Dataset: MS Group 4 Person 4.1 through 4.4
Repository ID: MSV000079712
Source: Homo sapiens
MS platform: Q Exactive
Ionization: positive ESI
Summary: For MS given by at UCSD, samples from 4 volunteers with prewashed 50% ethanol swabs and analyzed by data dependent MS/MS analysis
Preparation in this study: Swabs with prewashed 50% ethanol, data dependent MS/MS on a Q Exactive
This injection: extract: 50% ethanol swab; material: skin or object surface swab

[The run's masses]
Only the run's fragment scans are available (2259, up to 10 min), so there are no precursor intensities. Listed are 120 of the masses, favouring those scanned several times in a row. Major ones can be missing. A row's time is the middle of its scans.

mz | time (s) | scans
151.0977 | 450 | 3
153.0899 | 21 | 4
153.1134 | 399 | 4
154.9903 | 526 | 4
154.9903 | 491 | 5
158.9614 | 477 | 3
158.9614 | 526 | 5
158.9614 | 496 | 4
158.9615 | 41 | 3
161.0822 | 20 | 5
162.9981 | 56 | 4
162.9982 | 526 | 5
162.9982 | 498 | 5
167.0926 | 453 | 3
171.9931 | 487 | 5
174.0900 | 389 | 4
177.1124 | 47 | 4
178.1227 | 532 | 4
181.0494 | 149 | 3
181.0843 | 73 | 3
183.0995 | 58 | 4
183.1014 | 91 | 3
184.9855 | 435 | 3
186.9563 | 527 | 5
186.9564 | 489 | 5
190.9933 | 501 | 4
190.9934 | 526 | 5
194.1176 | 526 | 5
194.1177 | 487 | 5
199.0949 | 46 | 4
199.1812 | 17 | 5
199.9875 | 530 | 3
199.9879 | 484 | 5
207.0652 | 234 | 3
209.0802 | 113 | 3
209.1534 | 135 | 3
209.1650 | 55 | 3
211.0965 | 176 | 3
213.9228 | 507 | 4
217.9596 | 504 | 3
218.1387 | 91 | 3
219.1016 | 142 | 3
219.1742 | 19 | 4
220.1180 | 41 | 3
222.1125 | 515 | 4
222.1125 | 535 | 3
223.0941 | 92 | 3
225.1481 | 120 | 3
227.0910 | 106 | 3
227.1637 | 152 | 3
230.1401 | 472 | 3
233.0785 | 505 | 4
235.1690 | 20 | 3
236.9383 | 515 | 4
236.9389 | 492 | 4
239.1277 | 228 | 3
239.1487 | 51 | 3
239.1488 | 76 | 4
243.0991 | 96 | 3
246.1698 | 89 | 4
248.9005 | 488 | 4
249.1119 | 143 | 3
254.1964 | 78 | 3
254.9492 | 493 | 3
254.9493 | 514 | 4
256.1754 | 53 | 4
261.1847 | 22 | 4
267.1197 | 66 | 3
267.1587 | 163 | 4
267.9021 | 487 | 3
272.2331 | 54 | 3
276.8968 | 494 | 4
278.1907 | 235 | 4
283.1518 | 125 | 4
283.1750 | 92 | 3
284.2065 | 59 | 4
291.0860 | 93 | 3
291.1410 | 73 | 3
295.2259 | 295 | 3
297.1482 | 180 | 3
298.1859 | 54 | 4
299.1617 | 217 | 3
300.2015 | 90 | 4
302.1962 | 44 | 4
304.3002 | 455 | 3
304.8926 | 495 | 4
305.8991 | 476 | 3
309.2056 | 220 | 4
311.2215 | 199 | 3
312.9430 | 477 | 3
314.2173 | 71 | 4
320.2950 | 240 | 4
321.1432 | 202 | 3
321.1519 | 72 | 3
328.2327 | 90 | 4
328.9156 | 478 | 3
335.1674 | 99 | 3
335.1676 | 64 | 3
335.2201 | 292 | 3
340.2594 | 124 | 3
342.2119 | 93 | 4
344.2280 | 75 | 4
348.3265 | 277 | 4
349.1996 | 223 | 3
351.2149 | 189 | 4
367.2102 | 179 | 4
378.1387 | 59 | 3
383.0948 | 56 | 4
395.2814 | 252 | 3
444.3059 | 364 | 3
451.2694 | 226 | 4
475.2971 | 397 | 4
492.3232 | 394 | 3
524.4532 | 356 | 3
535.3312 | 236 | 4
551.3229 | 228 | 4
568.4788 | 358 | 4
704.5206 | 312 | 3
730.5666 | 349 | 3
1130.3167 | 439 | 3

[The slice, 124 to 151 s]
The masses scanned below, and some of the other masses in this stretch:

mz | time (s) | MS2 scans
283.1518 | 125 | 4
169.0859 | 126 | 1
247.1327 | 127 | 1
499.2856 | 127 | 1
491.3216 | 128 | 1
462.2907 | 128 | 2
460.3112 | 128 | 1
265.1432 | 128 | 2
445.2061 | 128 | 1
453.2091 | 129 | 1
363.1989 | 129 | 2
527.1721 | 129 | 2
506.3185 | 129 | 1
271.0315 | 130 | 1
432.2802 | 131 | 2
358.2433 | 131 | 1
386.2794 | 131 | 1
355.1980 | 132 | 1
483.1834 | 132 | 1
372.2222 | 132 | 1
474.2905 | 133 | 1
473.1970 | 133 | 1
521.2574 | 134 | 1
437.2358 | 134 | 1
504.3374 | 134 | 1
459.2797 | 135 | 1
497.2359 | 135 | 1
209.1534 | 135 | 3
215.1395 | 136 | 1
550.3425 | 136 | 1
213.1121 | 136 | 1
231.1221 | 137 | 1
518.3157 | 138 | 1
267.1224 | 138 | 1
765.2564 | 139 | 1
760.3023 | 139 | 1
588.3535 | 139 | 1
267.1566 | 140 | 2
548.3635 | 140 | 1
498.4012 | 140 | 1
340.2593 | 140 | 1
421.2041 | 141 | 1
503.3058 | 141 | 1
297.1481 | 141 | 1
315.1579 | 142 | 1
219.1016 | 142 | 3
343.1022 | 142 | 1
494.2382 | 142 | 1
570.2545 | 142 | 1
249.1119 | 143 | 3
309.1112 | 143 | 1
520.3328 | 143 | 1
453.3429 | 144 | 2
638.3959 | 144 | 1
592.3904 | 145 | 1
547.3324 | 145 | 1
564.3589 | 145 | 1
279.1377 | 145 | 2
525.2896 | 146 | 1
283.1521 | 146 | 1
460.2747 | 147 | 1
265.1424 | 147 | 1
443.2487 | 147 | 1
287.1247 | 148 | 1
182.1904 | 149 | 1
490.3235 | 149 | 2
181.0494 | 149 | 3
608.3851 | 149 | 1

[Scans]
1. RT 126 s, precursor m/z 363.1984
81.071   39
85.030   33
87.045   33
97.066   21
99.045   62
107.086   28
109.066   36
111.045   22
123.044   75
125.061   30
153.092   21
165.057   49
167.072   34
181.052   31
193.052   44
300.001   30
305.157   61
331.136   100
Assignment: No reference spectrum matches. No confident formula. Fragments with one fitting formula: 123.044 C7H7O2+, 111.045 C6H7O2+, 99.045 C5H7O2+.

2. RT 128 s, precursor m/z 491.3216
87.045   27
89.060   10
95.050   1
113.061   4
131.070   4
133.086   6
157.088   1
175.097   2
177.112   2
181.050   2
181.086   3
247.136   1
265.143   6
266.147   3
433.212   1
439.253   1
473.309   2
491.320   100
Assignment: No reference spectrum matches. No confident formula. Fragments with one fitting formula: 131.070 C6H11O3+, 95.050 C6H7O+, 89.060 C4H9O2+, 87.045 C4H7O2+. Often a marker: 89.060 (polyethylene glycol unit); isomers are possible.

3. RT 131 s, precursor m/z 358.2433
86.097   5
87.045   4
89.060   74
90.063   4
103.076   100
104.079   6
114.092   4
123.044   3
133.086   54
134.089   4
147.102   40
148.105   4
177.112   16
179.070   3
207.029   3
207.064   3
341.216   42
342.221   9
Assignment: [M+NH4]+ of C15H32O8, probably COCCOCCOCCOCCOCCOCCOCCO. Estimated probability 0.76. Class: Organooxygen compounds.
Chance of each structure for C15H32O8 [M+NH4]+: COCCOCCOCCOCCOCCOCCOCCO, p=0.76 | none of these, p=0.24
Peak assignments: 87.045: C4H7O2+ | 89.060: C4H9O2+ | 103.076: C5H11O2+ (piece *CCOCCOC) | 147.102: C7H15O3+ (piece *CCOCCOCCOC) | 177.112: C8H17O4+ | 341.216: C15H33O8+ loss of NH3

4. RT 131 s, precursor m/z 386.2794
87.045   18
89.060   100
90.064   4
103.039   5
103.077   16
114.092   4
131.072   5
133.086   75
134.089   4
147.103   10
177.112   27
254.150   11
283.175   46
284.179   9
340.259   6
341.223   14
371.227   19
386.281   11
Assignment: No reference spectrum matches. No confident formula. Losses from the precursor: C2H7N to 341.223. Fragments with one fitting formula: 89.060 C4H9O2+, 87.045 C4H7O2+. Often a marker: 89.060 (polyethylene glycol unit); isomers are possible.

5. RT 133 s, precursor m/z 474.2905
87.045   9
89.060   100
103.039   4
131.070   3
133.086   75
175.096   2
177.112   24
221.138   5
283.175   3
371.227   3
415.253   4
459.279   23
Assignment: Ion C20H44NO11+, likely [M+NH4]+ of C20H40O11; structure open. Estimated probability 0.87.
Chance of each structure for C20H40O11 [M+NH4]+: O=C(O)CCCOCCOCCOCCOCCOCCOCCOCCOCCO (in silico), p=0.07 | COC(=O)CCOCCOCCOCCOCCOCCOCCOCCOCCO, p=0.06 | none of these, p=0.87
Peak assignments: 87.045: C4H7O2+ | 89.060: C4H9O2+ | 103.039: C4H7O3+ | 177.112: C8H17O4+ | 221.138: C10H21O5+

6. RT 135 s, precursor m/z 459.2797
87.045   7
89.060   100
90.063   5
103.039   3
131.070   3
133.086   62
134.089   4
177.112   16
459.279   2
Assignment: C20H42O11, [M+H]+: decaethylene glycol or an isomer (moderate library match). OCCOCCOCCOCCOCCOCCOCCOCCOCCOCCO. Belongs to Organic oxygen compounds / Organooxygen compounds.
Peak assignments: 87.045: C4H7O2+ | 89.060: C4H9O2+ | 131.070: C6H11O3+ | 177.112: C8H17O4+ | 459.279: C20H43O11+ (precursor)

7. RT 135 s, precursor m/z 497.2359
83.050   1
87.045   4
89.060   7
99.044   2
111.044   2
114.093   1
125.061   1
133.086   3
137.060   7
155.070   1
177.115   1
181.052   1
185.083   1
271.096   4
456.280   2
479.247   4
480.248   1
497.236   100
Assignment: Elutes with scan 6, and together they fit one molecule, C20H42O11, as [M+H]+ there and [M+K]+ here. From this scan alone: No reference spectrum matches. No confident formula. Fragments with one fitting formula: 111.044 C6H7O2+, 99.044 C5H7O2+, 89.060 C4H9O2+, 87.045 C4H7O2+. Often a marker: 89.060 (polyethylene glycol unit); isomers are possible.

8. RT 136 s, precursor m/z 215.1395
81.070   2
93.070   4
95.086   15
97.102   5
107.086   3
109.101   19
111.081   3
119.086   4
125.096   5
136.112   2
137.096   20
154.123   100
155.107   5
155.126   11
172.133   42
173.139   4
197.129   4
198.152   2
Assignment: Ion C10H19N2O3+, likely [M+H]+ of C10H18N2O3; structure open. Estimated probability 0.95.
Chance of each structure for C10H18N2O3 [M+H]+: Dethiobiotin, CC1NC(=O)NC1CCCCCC(=O)O, p=0.39 | 2-[1-[(carbamoylamino)methyl]cyclohexyl]acetic acid, NC(=O)NCC1(CC(=O)O)CCCCC1, p=0.04 | none of these, p=0.57
Peak assignments: 93.070: C7H9+ | 95.086: C7H11+ | 97.102: C7H13+ | 109.101: C8H13+ | 119.086: C9H11+ | 125.096: C8H13O+ loss of C2H6N2O2 | 137.096: C9H13O+ loss of CH6N2O2 | 154.123: C9H16NO+ loss of CH3NO2 | 155.107: C9H15O2+ loss of CH4N2O | 172.133: C9H18NO2+ loss of HNCO

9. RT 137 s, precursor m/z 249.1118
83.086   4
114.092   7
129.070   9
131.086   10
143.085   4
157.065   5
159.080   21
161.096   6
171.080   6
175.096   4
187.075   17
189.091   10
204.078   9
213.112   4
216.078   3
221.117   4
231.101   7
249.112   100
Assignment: Composition C14H17O4+; not identified further. Estimated probability 1.00.
Peak assignments: 83.086: C6H11+ | 129.070: C10H9+ | 131.086: C10H11+ | 143.085: C11H11+ | 157.065: C11H9O+ loss of C3H8O3 | 159.080: C11H11O+ loss of C3H6O3 | 161.096: C11H13O+ loss of C3H4O3 | 171.080: C12H11O+ loss of C2H6O3 | 187.075: C12H11O2+ loss of C2H6O2 | 189.091: C12H13O2+ loss of C2H4O2 | 204.078: C12H12O3+• | 216.078: C13H12O3+• | 221.117: C13H17O3+ loss of CO | 231.101: C14H15O3+ loss of H2O | 249.112: C14H17O4+ (precursor)

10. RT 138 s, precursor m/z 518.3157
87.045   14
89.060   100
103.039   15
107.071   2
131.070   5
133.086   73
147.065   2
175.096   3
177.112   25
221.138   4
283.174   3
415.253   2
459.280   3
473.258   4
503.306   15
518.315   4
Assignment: Ion C22H48NO12+, likely [M+NH4]+ of C22H44O12; structure open. Estimated probability 0.85.
Chance of each structure: COC(=O)CCOCCOCCOCCOCCOCCOCCOCCOCCOCCO as [M+NH4]+, p=0.23 | NOCCOCCOCCOCCOCCOCCOCCOCCOCCOCCOCCO as [M+H]+, p=0.22 | none of these, p=0.55
Peak assignments: 87.045: C4H7O2+ | 89.060: C4H9O2+ | 103.039: C4H7O3+ | 131.070: C6H11O3+ | 177.112: C8H17O4+ | 221.138: C10H21O5+ | 473.258: C20H41O12+ loss of C2H7N | 518.315: C22H48NO12+ (precursor)

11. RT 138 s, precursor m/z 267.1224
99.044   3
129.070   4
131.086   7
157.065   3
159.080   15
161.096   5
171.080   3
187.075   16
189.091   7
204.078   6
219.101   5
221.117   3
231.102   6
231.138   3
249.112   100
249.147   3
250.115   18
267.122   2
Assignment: Ion C14H19O5+, likely [M+H]+ of C14H18O5; structure open. Estimated probability 0.95.
Peak assignments: 129.070: C10H9+ | 131.086: C10H11+ | 159.080: C11H11O+ | 161.096: C11H13O+ | 187.075: C12H11O2+ | 189.091: C12H13O2+ loss of C2H6O3 | 219.101: C13H15O3+ loss of CH4O2 | 231.102: C14H15O3+ loss of 2 H2O | 249.112: C14H17O4+ loss of H2O | 267.122: C14H19O5+ (precursor)

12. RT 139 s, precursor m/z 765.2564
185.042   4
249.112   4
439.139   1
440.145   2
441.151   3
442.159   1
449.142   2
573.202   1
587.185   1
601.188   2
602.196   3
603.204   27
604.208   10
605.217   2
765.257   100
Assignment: Neutral formula C34H46O18 ([M+Na]+); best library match Eleutheroside E, SMILES COc1cc(C2OCC3C(c4cc(OC)c(OC5OC(CO)C(O)C(O)C5O)c(OC)c4)OCC23)cc(OC)c1OC1OC(CO)C(O)C(O)C1O. Regioisomers cannot be ruled out by MS2.
Peak assignments: 185.042: C6H10NaO5+ | 441.151: C22H26NaO8+ | 449.142: C20H26NaO10+ | 601.188: C28H34NaO13+ | 602.196: C28H35NaO13+• | 603.204: C28H36NaO13+ | 765.257: C34H46NaO18+ (precursor)

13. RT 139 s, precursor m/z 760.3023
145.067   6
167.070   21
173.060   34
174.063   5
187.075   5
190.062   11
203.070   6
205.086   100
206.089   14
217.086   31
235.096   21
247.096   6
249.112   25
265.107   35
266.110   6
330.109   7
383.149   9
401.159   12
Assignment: Elutes with scan 12, and together they fit one molecule, C34H46O18, as [M+Na]+ there and [M+NH4]+ here. Eleutheroside E, C34H46O18, [M+NH4]+, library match (level 2). SMILES COc1cc(C2OCC3C(c4cc(OC)c(OC5OC(CO)C(O)C(O)C5O)c(OC)c4)OCC23)cc(OC)c1OC1OC(CO)C(O)C(O)C1O Stereochemistry is not determined. (Lignan glycosides).
Peak assignments: 167.070: C9H11O3+ | 173.060: C11H9O2+ | 187.075: C12H11O2+ | 190.062: C11H10O3+• | 203.070: C12H11O3+ | 205.086: C12H13O3+ | 217.086: C13H13O3+ | 235.096: C13H15O4+ | 247.096: C14H15O4+ | 265.107: C14H17O5+ | 383.149: C22H23O6+ | 401.159: C22H25O7+

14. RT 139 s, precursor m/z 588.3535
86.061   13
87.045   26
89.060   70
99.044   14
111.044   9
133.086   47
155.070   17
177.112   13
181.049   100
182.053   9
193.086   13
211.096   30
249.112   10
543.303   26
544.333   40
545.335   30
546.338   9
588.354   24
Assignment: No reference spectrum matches. Candidate ion formulas, none certain: C33H50NO8+ 0.52. Assuming C33H50NO8+: fragment formulas: 249.112 C14H17O4+, 211.096 C11H15O4+, 193.086 C11H13O3+, 181.049 C9H9O4+, 155.070 C8H11O3+, 111.044 C6H7O2+, 99.044 C5H7O2+, 87.045 C4H7O2+, 86.061 C4H8NO+.

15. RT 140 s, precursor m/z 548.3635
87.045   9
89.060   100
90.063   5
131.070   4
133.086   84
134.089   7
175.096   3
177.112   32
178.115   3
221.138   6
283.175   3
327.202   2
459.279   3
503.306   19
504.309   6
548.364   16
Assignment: Ion C24H54NO12+, likely [M+NH4]+ of C24H50O12; structure open. Estimated probability 0.94. Class: Organooxygen compounds.
Chance of each structure for C24H50O12 [M+NH4]+: CCOCCOCCOCCOCCOCCOCCOCCOCCOCCOCCOCCO (in silico), p=0.13 | none of these, p=0.87
Peak assignments: 87.045: C4H7O2+ | 89.060: C4H9O2+ | 131.070: C6H11O3+ | 177.112: C8H17O4+ | 221.138: C10H21O5+ | 503.306: C22H47O12+ loss of C2H7N | 548.364: C24H54NO12+ (precursor)

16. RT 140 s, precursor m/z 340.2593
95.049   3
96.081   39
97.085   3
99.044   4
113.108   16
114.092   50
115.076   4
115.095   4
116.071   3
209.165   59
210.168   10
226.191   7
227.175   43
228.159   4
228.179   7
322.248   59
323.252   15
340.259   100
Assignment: [M+H]+ of C18H33N3O3; best candidate, uncertain: O=C1CCCCCNC(=O)CCCCCNC(=O)CCCCCN1. Estimated probability 0.51.
Chance of each structure: O=C1CCCCCNC(=O)CCCCCNC(=O)CCCCCN1 as [M+H]+, p=0.51 | 6-[6-(6-aminohexanoylamino)hexanoylamino]hexanoic acid, NCCCCCC(=O)NCCCCCC(=O)NCCCCCC(=O)O as [M+H-H2O]+, p=0.04 | none of these, p=0.45
Peak assignments: 95.049: C6H7O+ | 96.081: C6H10N+ | 99.044: C5H7O2+ | 113.108: C6H13N2+ | 114.092: C6H12NO+ | 115.076: C6H11O2+ | 116.071: C5H10NO2+ | 209.165: C12H21N2O+ | 226.191: C12H24N3O+ | 227.175: C12H23N2O2+ | 228.159: C12H22NO3+ | 322.248: C18H32N3O2+ loss of H2O | 340.259: C18H34N3O3+ (precursor)

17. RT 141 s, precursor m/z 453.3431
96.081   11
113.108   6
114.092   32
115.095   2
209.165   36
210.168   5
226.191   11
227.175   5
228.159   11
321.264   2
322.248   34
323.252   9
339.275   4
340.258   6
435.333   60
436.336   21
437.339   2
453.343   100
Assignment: Composition C24H45N4O4+; not identified further. Estimated probability 0.98.
Peak assignments: 96.081: C6H10N+ | 113.108: C6H13N2+ | 114.092: C6H12NO+ | 209.165: C12H21N2O+ | 226.191: C12H24N3O+ | 227.175: C12H23N2O2+ | 228.159: C12H22NO3+ | 321.264: C18H33N4O+ | 322.248: C18H32N3O2+ | 339.275: C18H35N4O2+ | 435.333: C24H43N4O3+ loss of H2O | 453.343: C24H45N4O4+ (precursor)

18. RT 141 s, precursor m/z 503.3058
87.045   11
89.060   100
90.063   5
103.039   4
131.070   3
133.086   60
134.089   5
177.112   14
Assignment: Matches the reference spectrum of undecaethylene glycol. Formula C22H46O12, ion [M+H]+, structure OCCOCCOCCOCCOCCOCCOCCOCCOCCOCCOCCO.
Peak assignments: 87.045: C4H7O2+ | 89.060: C4H9O2+ (piece *CCOCCO) | 131.070: C6H11O3+ | 177.112: C8H17O4+ (piece *CCOCCOCCOCCO)

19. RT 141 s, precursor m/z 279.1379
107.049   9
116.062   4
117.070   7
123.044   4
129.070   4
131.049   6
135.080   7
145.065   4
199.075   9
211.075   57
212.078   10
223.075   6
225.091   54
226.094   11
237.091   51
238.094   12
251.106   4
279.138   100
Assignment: Composition C19H19O2+; not identified further. Estimated probability 0.96.
Peak assignments: 107.049: C7H7O+ | 117.070: C9H9+ | 123.044: C7H7O2+ | 129.070: C10H9+ | 131.049: C9H7O+ | 135.080: C9H11O+ | 145.065: C10H9O+ | 199.075: C13H11O2+ loss of C6H8 | 211.075: C14H11O2+ loss of C5H8 | 223.075: C15H11O2+ loss of C4H8 | 225.091: C15H13O2+ loss of C4H6 | 237.091: C16H13O2+ loss of C3H6 | 251.106: C17H15O2+ loss of C2H4 | 279.138: C19H19O2+ (precursor)

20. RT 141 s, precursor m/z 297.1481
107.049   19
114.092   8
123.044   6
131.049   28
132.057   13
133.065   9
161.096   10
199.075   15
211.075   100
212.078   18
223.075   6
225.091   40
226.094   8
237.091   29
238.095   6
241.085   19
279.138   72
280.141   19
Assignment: Composition C19H21O3+; not identified further. Estimated probability 1.00.
Peak assignments: 107.049: C7H7O+ | 123.044: C7H7O2+ | 131.049: C9H7O+ | 132.057: C9H8O+• | 133.065: C9H9O+ | 161.096: C11H13O+ | 199.075: C13H11O2+ loss of C6H10O | 211.075: C14H11O2+ loss of C5H10O | 223.075: C15H11O2+ loss of C4H10O | 225.091: C15H13O2+ loss of C4H8O | 237.091: C16H13O2+ loss of C3H8O | 241.085: C15H13O3+ loss of C4H8 | 279.138: C19H19O2+ loss of H2O

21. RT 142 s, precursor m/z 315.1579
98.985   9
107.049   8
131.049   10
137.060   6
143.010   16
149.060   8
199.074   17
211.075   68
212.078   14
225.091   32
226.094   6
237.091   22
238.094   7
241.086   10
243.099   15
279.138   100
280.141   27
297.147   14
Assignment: [M+H]+ of C19H22O4; a weak lead is Oc1ccc2cc1Oc1ccc(cc1)CCC(O)CC(O)CC2 or something close to it. Estimated probability 0.51.
Chance of each structure for C19H22O4 [M+H]+: Oc1ccc2cc1Oc1ccc(cc1)CCC(O)CC(O)CC2, p=0.25 | Oc1ccc2cc1Oc1ccc(cc1)CCCCC(O)C(O)C2 (in silico), p=0.04 | Oc1ccc2cc1Oc1ccc(cc1)C(O)CCCC(O)CC2, p=0.04 | Oc1ccc2cc1Oc1ccc(cc1)C(O)CC(O)CCCC2, p=0.03 | none of these, p=0.64
Peak assignments: 107.049: C7H7O+ | 131.049: C9H7O+ | 137.060: C8H9O2+ | 149.060: C9H9O2+ | 211.075: C14H11O2+ | 225.091: C15H13O2+ loss of C4H10O2 | 237.091: C16H13O2+ | 241.086: C15H13O3+ loss of C4H10O | 279.138: C19H19O2+ loss of 2 H2O

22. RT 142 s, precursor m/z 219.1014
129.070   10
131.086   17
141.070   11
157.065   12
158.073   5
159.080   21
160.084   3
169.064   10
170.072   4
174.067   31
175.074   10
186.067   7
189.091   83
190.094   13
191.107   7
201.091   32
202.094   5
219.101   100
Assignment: Composition C13H15O3+; not identified further. Possibly formed in the source. Estimated probability 1.00.
Peak assignments: 129.070: C10H9+ loss of C3H6O3 | 131.086: C10H11+ loss of C3H4O3 | 141.070: C11H9+ loss of C2H6O3 | 157.065: C11H9O+ loss of C2H6O2 | 159.080: C11H11O+ loss of C2H4O2 | 169.064: C12H9O+ | 174.067: C11H10O2+• | 189.091: C12H13O2+ loss of CH2O | 191.107: C12H15O2+ loss of CO | 201.091: C13H13O2+ loss of H2O | 219.101: C13H15O3+ (precursor)

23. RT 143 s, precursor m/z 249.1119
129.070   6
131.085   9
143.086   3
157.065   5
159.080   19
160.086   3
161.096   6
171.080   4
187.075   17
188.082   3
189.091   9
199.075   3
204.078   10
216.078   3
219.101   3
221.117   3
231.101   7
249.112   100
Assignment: Elutes with scan 11, and together they fit one molecule, C14H18O5, as [M+H]+ there and [M+H-H2O]+ here. So this ion is probably C14H17O4+.
Peak assignments: 129.070: C10H9+ | 131.085: C10H11+ | 143.086: C11H11+ | 157.065: C11H9O+ loss of C3H8O3 | 159.080: C11H11O+ loss of C3H6O3 | 161.096: C11H13O+ loss of C3H4O3 | 171.080: C12H11O+ loss of C2H6O3 | 187.075: C12H11O2+ loss of C2H6O2 | 189.091: C12H13O2+ loss of C2H4O2 | 199.075: C13H11O2+ | 204.078: C12H12O3+• | 216.078: C13H12O3+• | 219.101: C13H15O3+ loss of CH2O | 221.117: C13H17O3+ loss of CO | 231.101: C14H15O3+ loss of H2O | 249.112: C14H17O4+ (precursor)

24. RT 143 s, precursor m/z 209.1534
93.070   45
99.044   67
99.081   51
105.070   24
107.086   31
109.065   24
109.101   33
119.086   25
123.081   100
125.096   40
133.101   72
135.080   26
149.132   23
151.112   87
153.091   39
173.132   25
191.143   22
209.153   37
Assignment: Composition C13H21O2+; not identified further. Estimated probability 1.00.
Peak assignments: 93.070: C7H9+ | 99.044: C5H7O2+ | 99.081: C6H11O+ | 105.070: C8H9+ | 107.086: C8H11+ | 109.065: C7H9O+ | 109.101: C8H13+ | 119.086: C9H11+ loss of C4H10O2 | 123.081: C8H11O+ loss of C5H10O | 125.096: C8H13O+ loss of C5H8O | 135.080: C9H11O+ loss of C4H10O | 149.132: C11H17+ loss of C2H4O2 | 151.112: C10H15O+ loss of C3H6O | 153.091: C9H13O2+ loss of C4H8 | 173.132: C13H17+ loss of 2 H2O | 191.143: C13H19O+ loss of H2O | 209.153: C13H21O2+ (precursor)

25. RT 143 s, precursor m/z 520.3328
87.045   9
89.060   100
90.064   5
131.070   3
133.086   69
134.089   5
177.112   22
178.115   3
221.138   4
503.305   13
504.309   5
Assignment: Appears at about the same time as scan 18, and the two masses fit one molecule, C22H46O12, as [M+H]+ there and [M+NH4]+ here. Level 2: undecaethylene glycol | C22H46O12 | [M+NH4]+ | OCCOCCOCCOCCOCCOCCOCCOCCOCCOCCOCCO.
Peak assignments: 87.045: C4H7O2+ | 89.060: C4H9O2+ (piece *CCOCCO) | 131.070: C6H11O3+ | 177.112: C8H17O4+ (piece *CCOCCOCCOCCO) | 221.138: C10H21O5+ (piece *CCOCCOCCOCCOCCO) | 503.305: C22H47O12+ loss of NH3

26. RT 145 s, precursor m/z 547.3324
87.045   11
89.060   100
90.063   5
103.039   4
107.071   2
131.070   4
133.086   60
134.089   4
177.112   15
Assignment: [M+H]+ of C24H50O13, probably dodecaethylene glycol, OCCOCCOCCOCCOCCOCCOCCOCCOCCOCCOCCOCCO. Estimated probability 0.84.
Chance of each structure for C24H50O13 [M+H]+: dodecaethylene glycol, OCCOCCOCCOCCOCCOCCOCCOCCOCCOCCOCCOCCO, p=0.84 | none of these, p=0.16
Peak assignments: 87.045: C4H7O2+ | 89.060: C4H9O2+ (piece *CCOCCO) | 177.112: C8H17O4+ (piece *CCOCCOCCOCCO)

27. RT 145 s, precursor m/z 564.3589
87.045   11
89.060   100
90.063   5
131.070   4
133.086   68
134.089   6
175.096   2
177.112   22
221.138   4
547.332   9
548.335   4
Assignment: Elutes with scan 26, and together they fit one molecule, C24H50O13, as [M+H]+ there and [M+NH4]+ here. C24H50O13, seen as [M+NH4]+. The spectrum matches dodecaethylene glycol, OCCOCCOCCOCCOCCOCCOCCOCCOCCOCCOCCOCCO (MSI level 2).
Peak assignments: 87.045: C4H7O2+ | 89.060: C4H9O2+ (piece *CCOCCO) | 131.070: C6H11O3+ | 175.096: C8H15O4+ | 177.112: C8H17O4+ (piece *CCOCCOCCOCCO) | 221.138: C10H21O5+ (piece *CCOCCOCCOCCOCCO) | 547.332: C24H51O13+ loss of NH3

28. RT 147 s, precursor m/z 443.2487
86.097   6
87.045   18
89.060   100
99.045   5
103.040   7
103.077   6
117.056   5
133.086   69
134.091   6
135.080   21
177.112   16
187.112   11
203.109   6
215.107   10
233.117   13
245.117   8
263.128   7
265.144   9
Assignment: Ion C19H39O11+, likely [M+H]+ of C19H38O11; structure open. Estimated probability 0.78.
Chance of each structure for C19H38O11 [M+H]+: O=C(O)CCOCCOCCOCCOCCOCCOCCOCCOCCO, p=0.18 | COC(=O)COCCOCCOCCOCCOCCOCCOCCOCCO, p=0.06 | none of these, p=0.76
Peak assignments: 87.045: C4H7O2+ | 89.060: C4H9O2+ | 135.080: C9H11O+ | 177.112: C8H17O4+ | 187.112: C13H15O+ | 215.107: C14H15O2+ | 233.117: C14H17O3+

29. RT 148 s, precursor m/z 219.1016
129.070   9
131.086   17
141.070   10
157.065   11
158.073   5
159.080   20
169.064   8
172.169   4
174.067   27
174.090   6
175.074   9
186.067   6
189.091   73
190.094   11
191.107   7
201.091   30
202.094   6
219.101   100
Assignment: Composition C13H15O3+; not identified further. Estimated probability 1.00.
Peak assignments: 129.070: C10H9+ loss of C3H6O3 | 131.086: C10H11+ loss of C3H4O3 | 141.070: C11H9+ loss of C2H6O3 | 157.065: C11H9O+ loss of C2H6O2 | 159.080: C11H11O+ loss of C2H4O2 | 169.064: C12H9O+ | 174.067: C11H10O2+• | 189.091: C12H13O2+ loss of CH2O | 191.107: C12H15O2+ loss of CO | 201.091: C13H13O2+ loss of H2O | 219.101: C13H15O3+ (precursor)

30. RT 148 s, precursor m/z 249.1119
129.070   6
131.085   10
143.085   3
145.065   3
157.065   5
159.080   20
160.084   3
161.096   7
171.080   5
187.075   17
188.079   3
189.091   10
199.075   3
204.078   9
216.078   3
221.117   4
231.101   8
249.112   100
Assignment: Elutes with scan 11, and together they fit one molecule, C14H18O5, as [M+H]+ there and [M+H-H2O]+ here. That would make the ion C14H17O4+.
Peak assignments: 129.070: C10H9+ | 131.085: C10H11+ | 143.085: C11H11+ | 145.065: C10H9O+ | 157.065: C11H9O+ loss of C3H8O3 | 159.080: C11H11O+ loss of C3H6O3 | 161.096: C11H13O+ loss of C3H4O3 | 171.080: C12H11O+ loss of C2H6O3 | 187.075: C12H11O2+ loss of C2H6O2 | 189.091: C12H13O2+ loss of C2H4O2 | 199.075: C13H11O2+ | 204.078: C12H12O3+• | 216.078: C13H12O3+• | 221.117: C13H17O3+ loss of CO | 231.101: C14H15O3+ loss of H2O | 249.112: C14H17O4+ (precursor)

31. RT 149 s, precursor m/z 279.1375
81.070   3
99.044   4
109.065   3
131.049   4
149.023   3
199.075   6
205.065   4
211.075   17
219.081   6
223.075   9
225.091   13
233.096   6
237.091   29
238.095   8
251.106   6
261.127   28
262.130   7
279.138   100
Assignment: Comes out with scan 21, and together they fit one molecule, C19H22O4, as [M+H]+ there and [M+H-2H2O]+ here. The ion is then C19H19O2+.
Peak assignments: 81.070: C6H9+ | 99.044: C5H7O2+ | 109.065: C7H9O+ | 131.049: C9H7O+ | 199.075: C13H11O2+ loss of C6H8 | 205.065: C15H9O+ loss of C4H10O | 211.075: C14H11O2+ loss of C5H8 | 219.081: C16H11O+ loss of C3H8O | 223.075: C15H11O2+ loss of C4H8 | 225.091: C15H13O2+ loss of C4H6 | 233.096: C17H13O+ loss of C2H6O | 237.091: C16H13O2+ loss of C3H6 | 251.106: C17H15O2+ loss of C2H4 | 261.127: C19H17O+ loss of H2O | 279.138: C19H19O2+ (precursor)

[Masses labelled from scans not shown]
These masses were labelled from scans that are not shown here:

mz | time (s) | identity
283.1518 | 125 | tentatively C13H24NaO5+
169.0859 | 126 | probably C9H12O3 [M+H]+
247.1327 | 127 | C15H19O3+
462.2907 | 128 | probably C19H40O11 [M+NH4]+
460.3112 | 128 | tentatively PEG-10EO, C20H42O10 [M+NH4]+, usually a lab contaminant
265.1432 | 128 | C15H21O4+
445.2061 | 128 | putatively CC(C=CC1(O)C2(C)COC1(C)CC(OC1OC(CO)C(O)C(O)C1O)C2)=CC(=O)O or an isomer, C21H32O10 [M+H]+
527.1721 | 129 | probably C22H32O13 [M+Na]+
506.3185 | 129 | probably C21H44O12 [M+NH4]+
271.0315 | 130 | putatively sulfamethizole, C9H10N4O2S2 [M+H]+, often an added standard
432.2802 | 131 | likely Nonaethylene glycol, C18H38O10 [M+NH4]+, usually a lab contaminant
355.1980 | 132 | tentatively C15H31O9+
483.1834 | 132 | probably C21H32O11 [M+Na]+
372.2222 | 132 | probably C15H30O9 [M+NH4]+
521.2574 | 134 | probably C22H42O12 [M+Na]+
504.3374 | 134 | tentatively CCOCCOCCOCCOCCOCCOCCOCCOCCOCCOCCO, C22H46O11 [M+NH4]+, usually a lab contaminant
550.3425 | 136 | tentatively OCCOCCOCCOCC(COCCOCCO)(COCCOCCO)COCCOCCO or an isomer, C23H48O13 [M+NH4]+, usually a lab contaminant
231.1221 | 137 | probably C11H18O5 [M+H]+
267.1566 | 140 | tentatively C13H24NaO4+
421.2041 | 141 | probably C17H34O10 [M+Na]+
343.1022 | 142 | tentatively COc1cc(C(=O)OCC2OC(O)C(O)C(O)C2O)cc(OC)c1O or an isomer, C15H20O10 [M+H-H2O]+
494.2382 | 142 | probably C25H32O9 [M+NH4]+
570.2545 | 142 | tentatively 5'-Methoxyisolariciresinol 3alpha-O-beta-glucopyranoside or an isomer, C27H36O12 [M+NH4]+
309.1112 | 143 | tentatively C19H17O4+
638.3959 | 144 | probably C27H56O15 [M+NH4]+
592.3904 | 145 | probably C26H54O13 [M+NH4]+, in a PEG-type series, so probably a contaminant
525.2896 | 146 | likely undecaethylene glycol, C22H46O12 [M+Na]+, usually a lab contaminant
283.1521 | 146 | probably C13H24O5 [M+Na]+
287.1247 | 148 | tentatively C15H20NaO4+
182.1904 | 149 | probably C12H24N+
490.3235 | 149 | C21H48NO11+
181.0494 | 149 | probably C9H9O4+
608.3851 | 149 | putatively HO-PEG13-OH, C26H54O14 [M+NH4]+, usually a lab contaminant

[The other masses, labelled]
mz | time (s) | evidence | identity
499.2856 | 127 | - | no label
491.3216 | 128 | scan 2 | no label
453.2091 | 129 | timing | probably [M+K]+ of the molecule that gives 432.2802 (likely Nonaethylene glycol), usually a lab contaminant
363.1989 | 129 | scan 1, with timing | probably [M+Na]+ of the molecule that gives 358.2433 (likely COCCOCCOCCOCCOCCOCCOCCO), usually a lab contaminant
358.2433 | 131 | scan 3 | likely COCCOCCOCCOCCOCCOCCOCCO, C15H32O8 [M+NH4]+, usually a lab contaminant
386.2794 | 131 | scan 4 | no label
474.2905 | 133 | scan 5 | probably C20H40O11 [M+NH4]+, in a PEG-type series, so probably a contaminant
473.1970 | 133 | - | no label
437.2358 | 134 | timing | probably [M+Na]+ of the molecule that gives 432.2802 (likely Nonaethylene glycol), usually a lab contaminant
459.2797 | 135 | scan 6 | tentatively decaethylene glycol or an isomer, C20H42O11 [M+H]+, usually a lab contaminant
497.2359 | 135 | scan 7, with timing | probably [M+K]+ of the molecule that gives 459.2797 (tentatively decaethylene glycol or an isomer), usually a lab contaminant
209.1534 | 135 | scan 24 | C13H21O2+
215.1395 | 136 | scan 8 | probably C10H18N2O3 [M+H]+
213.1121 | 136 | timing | probably [M+H-H2O]+ of the molecule that gives 231.1221 (C11H18O5)
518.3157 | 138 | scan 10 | probably C22H44O12 [M+NH4]+, in a PEG-type series, so probably a contaminant
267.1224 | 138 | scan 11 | probably C14H18O5 [M+H]+
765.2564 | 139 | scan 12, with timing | probably [M+Na]+ of the molecule that gives 760.3023 (putatively Eleutheroside E or an isomer)
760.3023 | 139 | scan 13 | putatively Eleutheroside E or an isomer, C34H46O18 [M+NH4]+
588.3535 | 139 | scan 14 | no label
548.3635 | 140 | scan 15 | probably C24H50O12 [M+NH4]+, in a PEG-type series, so probably a contaminant
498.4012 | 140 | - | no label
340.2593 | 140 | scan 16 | tentatively O=C1CCCCCNC(=O)CCCCCNC(=O)CCCCCN1, C18H33N3O3 [M+H]+, usually a lab contaminant
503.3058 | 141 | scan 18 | putatively undecaethylene glycol, C22H46O12 [M+H]+, usually a lab contaminant
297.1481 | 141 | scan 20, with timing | probably [M+H-H2O]+ of the molecule that gives 315.1579 (tentatively Oc1ccc2cc1Oc1ccc(cc1)CCC(O)CC(O)CC2 or an isomer)
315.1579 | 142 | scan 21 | tentatively Oc1ccc2cc1Oc1ccc(cc1)CCC(O)CC(O)CC2 or an isomer, C19H22O4 [M+H]+
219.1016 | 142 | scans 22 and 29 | C13H15O3+
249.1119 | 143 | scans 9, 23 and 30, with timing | probably [M+H-H2O]+ of the molecule that gives 267.1224 (C14H18O5)
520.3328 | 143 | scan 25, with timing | probably [M+NH4]+ of the molecule that gives 503.3058 (putatively undecaethylene glycol), usually a lab contaminant
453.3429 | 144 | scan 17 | C24H45N4O4+
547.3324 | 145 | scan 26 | likely dodecaethylene glycol, C24H50O13 [M+H]+, usually a lab contaminant
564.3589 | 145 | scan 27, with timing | probably [M+NH4]+ of the molecule that gives 547.3324 (likely dodecaethylene glycol), usually a lab contaminant
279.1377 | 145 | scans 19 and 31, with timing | probably [M+H-2H2O]+ of the molecule that gives 315.1579 (tentatively Oc1ccc2cc1Oc1ccc(cc1)CCC(O)CC(O)CC2 or an isomer)
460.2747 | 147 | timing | probably [M+NH4]+ of the molecule that gives 443.2487 (C19H38O11)
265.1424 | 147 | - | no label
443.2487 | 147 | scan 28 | probably C19H38O11 [M+H]+

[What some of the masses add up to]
- At 131 s, 3 masses probably come from one molecule, likely Nonaethylene glycol (C18H38O10), usually a lab contaminant: 432.2802 [M+NH4]+, 437.2358 [M+Na]+ and 453.2091 [M+K]+.
- At 131 s, 2 masses probably come from one molecule, likely COCCOCCOCCOCCOCCOCCOCCO (C15H32O8), usually a lab contaminant: 358.2433 [M+NH4]+ and 363.1989 [M+Na]+.
- At 135 s, 2 masses probably come from one molecule, tentatively decaethylene glycol or an isomer (C20H42O11), usually a lab contaminant: 459.2797 [M+H]+ and 497.2359 [M+K]+.
- At 137 s, 2 masses probably come from one molecule, C11H18O5: 231.1221 [M+H]+ and 213.1121 [M+H-H2O]+.
- At 138 s, 2 masses probably come from one molecule, C14H18O5: 267.1224 [M+H]+ and 249.1119 [M+H-H2O]+.
- At 139 s, 2 masses probably come from one molecule, putatively Eleutheroside E or an isomer (C34H46O18): 760.3023 [M+NH4]+ and 765.2564 [M+Na]+.
- At 141 s, 2 masses probably come from one molecule, putatively undecaethylene glycol (C22H46O12), usually a lab contaminant: 503.3058 [M+H]+ and 520.3328 [M+NH4]+.
- At 142 s, 3 masses probably come from one molecule, tentatively Oc1ccc2cc1Oc1ccc(cc1)CCC(O)CC(O)CC2 or an isomer (C19H22O4): 315.1579 [M+H]+, 297.1481 [M+H-H2O]+ and 279.1377 [M+H-2H2O]+.
- At 145 s, 2 masses probably come from one molecule, likely dodecaethylene glycol (C24H50O13), usually a lab contaminant: 547.3324 [M+H]+ and 564.3589 [M+NH4]+.
- At 147 s, 2 masses probably come from one molecule, C19H38O11: 443.2487 [M+H]+ and 460.2747 [M+NH4]+.